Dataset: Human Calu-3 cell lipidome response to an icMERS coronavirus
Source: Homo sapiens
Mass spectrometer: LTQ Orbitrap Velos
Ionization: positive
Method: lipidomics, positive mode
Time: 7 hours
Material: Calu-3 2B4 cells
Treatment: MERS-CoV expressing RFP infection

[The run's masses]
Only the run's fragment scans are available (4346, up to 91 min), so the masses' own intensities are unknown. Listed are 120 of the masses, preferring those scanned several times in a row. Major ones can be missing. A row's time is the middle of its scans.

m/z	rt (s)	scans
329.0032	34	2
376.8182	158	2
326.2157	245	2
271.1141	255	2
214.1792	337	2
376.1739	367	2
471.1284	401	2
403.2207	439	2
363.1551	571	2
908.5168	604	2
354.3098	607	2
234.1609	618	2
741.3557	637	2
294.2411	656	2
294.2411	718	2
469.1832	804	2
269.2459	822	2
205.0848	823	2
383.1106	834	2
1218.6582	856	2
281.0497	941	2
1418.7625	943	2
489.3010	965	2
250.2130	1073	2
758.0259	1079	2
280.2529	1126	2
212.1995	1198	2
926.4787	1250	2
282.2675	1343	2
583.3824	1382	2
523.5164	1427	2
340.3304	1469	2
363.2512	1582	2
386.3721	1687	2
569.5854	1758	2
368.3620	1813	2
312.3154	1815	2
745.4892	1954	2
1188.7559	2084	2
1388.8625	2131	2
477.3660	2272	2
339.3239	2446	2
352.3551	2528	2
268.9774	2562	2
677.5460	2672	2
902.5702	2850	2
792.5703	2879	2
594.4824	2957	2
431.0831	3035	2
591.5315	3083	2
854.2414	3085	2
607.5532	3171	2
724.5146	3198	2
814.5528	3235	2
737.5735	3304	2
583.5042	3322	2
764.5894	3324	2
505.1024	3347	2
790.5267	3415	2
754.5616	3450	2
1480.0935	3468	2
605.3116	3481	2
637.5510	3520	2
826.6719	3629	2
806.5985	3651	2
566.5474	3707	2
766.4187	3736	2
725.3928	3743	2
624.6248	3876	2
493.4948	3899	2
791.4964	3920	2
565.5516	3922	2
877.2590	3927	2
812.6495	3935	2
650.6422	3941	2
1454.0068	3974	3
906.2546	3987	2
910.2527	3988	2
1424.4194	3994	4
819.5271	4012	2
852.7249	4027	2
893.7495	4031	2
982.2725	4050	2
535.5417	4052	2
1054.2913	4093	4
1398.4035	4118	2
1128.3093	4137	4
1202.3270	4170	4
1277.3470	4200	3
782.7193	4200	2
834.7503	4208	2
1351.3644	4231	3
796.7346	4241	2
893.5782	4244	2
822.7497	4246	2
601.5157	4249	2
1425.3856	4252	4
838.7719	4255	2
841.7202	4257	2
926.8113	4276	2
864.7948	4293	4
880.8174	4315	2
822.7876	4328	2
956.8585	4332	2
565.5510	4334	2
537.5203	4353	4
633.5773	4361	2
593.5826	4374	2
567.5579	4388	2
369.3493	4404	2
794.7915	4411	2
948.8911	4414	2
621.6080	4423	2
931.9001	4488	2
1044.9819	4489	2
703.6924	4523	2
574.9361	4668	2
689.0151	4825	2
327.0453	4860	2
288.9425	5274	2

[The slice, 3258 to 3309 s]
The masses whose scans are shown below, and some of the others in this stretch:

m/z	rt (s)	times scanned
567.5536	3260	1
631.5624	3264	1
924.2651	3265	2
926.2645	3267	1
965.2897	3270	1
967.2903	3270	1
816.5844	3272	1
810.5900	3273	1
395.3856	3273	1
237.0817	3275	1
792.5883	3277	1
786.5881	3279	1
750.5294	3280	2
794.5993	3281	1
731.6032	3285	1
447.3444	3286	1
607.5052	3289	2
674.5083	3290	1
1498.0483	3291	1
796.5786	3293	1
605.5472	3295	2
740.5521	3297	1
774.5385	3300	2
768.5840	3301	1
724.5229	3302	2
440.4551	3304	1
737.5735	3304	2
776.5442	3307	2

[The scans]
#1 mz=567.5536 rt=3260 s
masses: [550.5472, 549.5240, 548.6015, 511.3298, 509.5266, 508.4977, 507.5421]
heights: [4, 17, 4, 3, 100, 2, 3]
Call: Likely inorganic or metal-containing ion. A better scan would help confirm this. (p = 0.78)

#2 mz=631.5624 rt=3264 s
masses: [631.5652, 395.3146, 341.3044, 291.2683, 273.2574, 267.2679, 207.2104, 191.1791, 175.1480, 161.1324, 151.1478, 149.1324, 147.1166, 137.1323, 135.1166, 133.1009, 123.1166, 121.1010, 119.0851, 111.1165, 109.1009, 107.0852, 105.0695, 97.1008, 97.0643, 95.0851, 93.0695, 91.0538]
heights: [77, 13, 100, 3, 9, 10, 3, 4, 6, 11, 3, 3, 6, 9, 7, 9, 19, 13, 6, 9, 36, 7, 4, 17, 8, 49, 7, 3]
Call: Likely formula C41H76O5 ([M+H-H2O]+, ion C41H75O4+). (p = 0.91).
Assigned peaks: 631.5652 = precursor; 395.3146 = C24H43O4+; 341.3044 = C21H41O3+; 273.2574 = C20H33+; 267.2679 = C18H35O+; 191.1791 = C14H23+; 175.1480 = C13H19+; 161.1324 = C12H17+; 147.1166 = C11H15+; 137.1323 = C10H17+; 135.1166 = C10H15+; 133.1009 = C10H13+; 123.1166 = C9H15+; 121.1010 = C9H13+; 119.0851 = C9H11+; 111.1165 = C8H15+; 109.1009 = C8H13+; 107.0852 = C8H11+; 97.1008 = C7H13+; 97.0643 = C6H9O+; 95.0851 = C7H11+; 93.0695 = C7H9+

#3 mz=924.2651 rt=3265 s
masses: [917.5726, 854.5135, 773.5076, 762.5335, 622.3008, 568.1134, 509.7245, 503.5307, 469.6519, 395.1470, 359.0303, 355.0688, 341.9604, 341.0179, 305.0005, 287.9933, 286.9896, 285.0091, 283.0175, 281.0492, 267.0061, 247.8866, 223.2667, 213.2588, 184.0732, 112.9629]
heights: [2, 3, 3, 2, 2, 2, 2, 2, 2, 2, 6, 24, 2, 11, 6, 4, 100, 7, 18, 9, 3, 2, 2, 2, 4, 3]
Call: Likely siloxane background ion. (p = 0.95)

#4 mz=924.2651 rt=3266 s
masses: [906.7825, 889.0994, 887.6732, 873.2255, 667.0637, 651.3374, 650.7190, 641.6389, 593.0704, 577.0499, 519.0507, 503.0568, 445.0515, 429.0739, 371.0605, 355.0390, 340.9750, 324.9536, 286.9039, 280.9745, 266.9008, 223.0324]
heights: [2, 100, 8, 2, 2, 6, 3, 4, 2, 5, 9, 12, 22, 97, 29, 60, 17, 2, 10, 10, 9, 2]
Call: Likely siloxane background ion. A better scan would help confirm this. (p = 0.93)

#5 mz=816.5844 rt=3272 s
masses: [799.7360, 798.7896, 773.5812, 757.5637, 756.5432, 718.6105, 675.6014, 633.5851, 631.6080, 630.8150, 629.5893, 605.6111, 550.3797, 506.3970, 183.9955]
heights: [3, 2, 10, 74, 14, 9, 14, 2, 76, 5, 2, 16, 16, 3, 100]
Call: Ion formula probably C46H84NNaO7P+. This ion alone may not settle the call.

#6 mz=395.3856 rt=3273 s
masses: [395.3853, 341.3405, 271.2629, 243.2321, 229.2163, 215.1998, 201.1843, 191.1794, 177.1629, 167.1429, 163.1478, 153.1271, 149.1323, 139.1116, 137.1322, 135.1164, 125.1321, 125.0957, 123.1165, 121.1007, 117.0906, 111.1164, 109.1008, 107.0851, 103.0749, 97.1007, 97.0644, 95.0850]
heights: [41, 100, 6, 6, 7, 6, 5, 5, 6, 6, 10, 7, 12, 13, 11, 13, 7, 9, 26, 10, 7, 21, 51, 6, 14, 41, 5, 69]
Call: Ion formula probably C26H51O2+. (p = 0.89).
Assigned peaks: 395.3853 = precursor; 341.3405 = C22H45O2+ (C4H6 lost); 271.2629 = C17H35O2+; 243.2321 = C15H31O2+; 229.2163 = C14H29O2+; 215.1998 = C13H27O2+; 201.1843 = C12H25O2+; 191.1794 = C14H23+; 177.1629 = C13H21+; 167.1429 = C11H19O+; 163.1478 = C12H19+; 153.1271 = C10H17O+; 149.1323 = C11H17+; 139.1116 = C9H15O+; 137.1322 = C10H17+; 135.1164 = C10H15+; 125.1321 = C9H17+; 125.0957 = C8H13O+; 123.1165 = C9H15+; 121.1007 = C9H13+; 117.0906 = C6H13O2+; 111.1164 = C8H15+; 109.1008 = C8H13+; 107.0851 = C8H11+; 103.0749 = C5H11O2+; 97.1007 = C7H13+; 97.0644 = C6H9O+; 95.0850 = C7H11+

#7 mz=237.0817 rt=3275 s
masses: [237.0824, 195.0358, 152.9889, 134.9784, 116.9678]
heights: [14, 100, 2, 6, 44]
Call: Likely inorganic or metal-containing ion. (p = 0.93)

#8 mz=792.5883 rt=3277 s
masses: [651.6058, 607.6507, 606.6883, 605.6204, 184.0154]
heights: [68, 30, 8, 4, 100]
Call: Ion formula probably C46H83NO7P+. A better scan would help confirm this. (p = 0.64).
Assigned peaks: 651.6058 = C45H79O2+; 184.0154 = C7H7NO3P+

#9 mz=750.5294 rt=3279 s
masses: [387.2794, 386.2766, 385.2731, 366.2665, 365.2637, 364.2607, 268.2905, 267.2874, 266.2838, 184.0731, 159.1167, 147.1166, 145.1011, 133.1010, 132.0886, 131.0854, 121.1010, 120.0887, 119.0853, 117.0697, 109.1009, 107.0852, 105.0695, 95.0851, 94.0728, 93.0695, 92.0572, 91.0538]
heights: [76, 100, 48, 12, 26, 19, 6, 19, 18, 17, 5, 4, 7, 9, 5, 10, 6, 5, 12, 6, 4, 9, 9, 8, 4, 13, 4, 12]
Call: Small ions: 145.1011 C11H13+, 133.1010 C10H13+, 131.0854 C10H11+, 121.1010 C9H13+, 119.0853 C9H11+, 117.0697 C9H9+, 107.0852 C8H11+, 105.0695 C8H9+, 95.0851 C7H11+, 93.0695 C7H9+, 91.0538 C7H7+.

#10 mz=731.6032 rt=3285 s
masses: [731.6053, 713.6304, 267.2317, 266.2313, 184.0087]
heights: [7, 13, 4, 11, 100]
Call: Composition C41H84N2O6P+; not identified further. A better scan would help confirm this.

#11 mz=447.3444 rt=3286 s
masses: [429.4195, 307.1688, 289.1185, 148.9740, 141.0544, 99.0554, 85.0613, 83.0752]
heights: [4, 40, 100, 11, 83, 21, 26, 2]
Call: Ion formula probably C28H47O4+. A better scan would help confirm this. Much of the strong signal is not assigned to this ion.

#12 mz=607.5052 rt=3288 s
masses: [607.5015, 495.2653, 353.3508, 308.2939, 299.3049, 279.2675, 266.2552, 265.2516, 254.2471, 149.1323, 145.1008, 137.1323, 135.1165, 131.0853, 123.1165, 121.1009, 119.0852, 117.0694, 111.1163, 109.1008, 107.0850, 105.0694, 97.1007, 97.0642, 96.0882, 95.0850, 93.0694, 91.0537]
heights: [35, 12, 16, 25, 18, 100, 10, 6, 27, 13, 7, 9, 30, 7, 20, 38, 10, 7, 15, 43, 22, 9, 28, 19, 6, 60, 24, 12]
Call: Ion formula probably C41H67O3+.
Assigned peaks: 607.5015 = precursor; 279.2675 = C19H35O+; 265.2516 = C18H33O+; 149.1323 = C11H17+; 145.1008 = C11H13+; 137.1323 = C10H17+; 135.1165 = C10H15+; 131.0853 = C10H11+; 123.1165 = C9H15+; 121.1009 = C9H13+; 119.0852 = C9H11+; 117.0694 = C9H9+; 111.1163 = C8H15+; 109.1008 = C8H13+; 107.0850 = C8H11+; 105.0694 = C8H9+; 97.1007 = C7H13+; 97.0642 = C6H9O+; 95.0850 = C7H11+; 93.0694 = C7H9+; 91.0537 = C7H7+

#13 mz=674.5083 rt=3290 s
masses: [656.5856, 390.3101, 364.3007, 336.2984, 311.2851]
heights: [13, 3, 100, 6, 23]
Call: Ion formula probably C37H73NO7P+.

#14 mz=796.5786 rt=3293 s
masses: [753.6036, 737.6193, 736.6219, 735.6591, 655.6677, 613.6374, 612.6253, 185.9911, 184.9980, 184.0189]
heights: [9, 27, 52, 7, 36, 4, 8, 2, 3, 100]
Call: Ion formula probably C45H83NO8P+. Much of the strong signal is not assigned to this ion.

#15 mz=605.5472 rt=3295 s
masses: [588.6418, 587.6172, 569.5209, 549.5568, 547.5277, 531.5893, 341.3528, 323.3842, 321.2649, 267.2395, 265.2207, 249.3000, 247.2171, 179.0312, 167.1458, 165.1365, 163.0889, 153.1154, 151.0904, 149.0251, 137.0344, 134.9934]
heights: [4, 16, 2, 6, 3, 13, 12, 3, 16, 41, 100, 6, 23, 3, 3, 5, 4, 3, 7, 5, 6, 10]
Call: Ion formula probably C39H73O4+.

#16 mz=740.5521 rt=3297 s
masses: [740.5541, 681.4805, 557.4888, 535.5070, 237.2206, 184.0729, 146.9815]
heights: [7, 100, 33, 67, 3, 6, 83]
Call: A weak lead: PC O-32:1, C40H80NO7P, [M+Na]+. (p = 0.55).
Assigned peaks: 740.5541 = precursor; 681.4805 = C37H71NaO7P+ (C3H9N lost); 557.4888 = C35H66NaO3+; 146.9815 = C2H5NaO4P+

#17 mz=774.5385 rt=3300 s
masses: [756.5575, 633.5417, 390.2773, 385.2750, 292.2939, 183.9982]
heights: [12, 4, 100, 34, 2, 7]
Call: Ion formula probably C45H77NO7P+. (p = 0.82).
Assigned peaks: 385.2750 = C28H35N+•

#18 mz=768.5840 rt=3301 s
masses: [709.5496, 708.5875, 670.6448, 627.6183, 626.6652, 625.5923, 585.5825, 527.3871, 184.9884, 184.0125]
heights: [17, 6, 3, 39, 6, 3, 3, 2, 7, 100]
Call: A weak lead: PC 36:2, C44H84NO8P, [M+H-H2O]+. A better scan would help confirm this. (p = 0.55).
Assigned peaks: 709.5496 = C42H78O6P+ (C2H5NO lost)

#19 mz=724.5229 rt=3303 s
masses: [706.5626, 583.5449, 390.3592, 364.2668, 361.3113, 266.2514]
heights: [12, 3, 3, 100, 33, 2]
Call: Ion formula probably C41H75NO7P+. A better scan would help confirm this.

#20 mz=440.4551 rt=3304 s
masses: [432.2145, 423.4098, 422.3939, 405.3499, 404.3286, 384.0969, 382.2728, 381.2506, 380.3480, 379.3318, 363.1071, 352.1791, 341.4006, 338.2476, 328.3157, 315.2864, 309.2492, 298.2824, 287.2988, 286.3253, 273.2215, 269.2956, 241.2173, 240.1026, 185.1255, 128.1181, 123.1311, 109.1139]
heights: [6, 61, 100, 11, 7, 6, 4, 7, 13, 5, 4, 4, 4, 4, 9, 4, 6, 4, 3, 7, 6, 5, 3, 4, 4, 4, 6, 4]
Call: Ion formula probably C27H58N3O+. A better scan would help confirm this. Much of the strong signal is not assigned to this ion.

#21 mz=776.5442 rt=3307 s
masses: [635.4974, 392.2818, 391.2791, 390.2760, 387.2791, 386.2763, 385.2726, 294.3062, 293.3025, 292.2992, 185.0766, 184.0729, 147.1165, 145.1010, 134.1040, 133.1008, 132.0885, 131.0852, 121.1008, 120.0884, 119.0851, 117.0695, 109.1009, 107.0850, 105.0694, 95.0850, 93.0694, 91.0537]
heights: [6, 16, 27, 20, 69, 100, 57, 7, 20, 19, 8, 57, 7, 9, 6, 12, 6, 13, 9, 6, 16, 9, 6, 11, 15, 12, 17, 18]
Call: Small ions: 147.1165 C11H15+, 145.1010 C11H13+, 133.1008 C10H13+, 131.0852 C10H11+, 121.1008 C9H13+, 119.0851 C9H11+, 117.0695 C9H9+, 109.1009 C8H13+, 107.0850 C8H11+, 105.0694 C8H9+, 95.0850 C7H11+, 93.0694 C7H9+, 91.0537 C7H7+.

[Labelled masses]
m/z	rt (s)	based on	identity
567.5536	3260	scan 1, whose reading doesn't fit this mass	no label
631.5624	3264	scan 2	probably C41H76O5 [M+H-H2O]+
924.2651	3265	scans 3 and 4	probably a siloxane background ion
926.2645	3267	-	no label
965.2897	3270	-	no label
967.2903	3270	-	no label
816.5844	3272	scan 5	tentatively C46H84NNaO7P+
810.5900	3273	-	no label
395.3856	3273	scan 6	tentatively C26H51O2+
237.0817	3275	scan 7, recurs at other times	probably an inorganic or metal-containing ion (perhaps background, or a peak's tail)
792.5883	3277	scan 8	tentatively C46H83NO7P+
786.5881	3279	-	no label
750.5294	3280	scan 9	no label
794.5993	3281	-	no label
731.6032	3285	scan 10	probably C41H84N2O6P+
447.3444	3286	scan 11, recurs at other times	tentatively C28H47O4+ (the spectrum may be mixed) (perhaps background, or a peak's tail)
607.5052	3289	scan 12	tentatively C41H67O3+
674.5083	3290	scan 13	tentatively C37H73NO7P+
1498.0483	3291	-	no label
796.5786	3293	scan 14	tentatively C45H83NO8P+ (the spectrum may be mixed)
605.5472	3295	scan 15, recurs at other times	tentatively C39H73O4+ (perhaps background, or a peak's tail)
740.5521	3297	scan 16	tentatively PC O-32:1, C40H80NO7P [M+Na]+
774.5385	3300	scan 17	tentatively C45H77NO7P+
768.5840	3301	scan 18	tentatively PC 36:2, C44H84NO8P [M+H-H2O]+
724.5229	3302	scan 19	tentatively C41H75NO7P+
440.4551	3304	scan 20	tentatively C27H58N3O+ (the spectrum may be mixed)
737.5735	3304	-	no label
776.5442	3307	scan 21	no label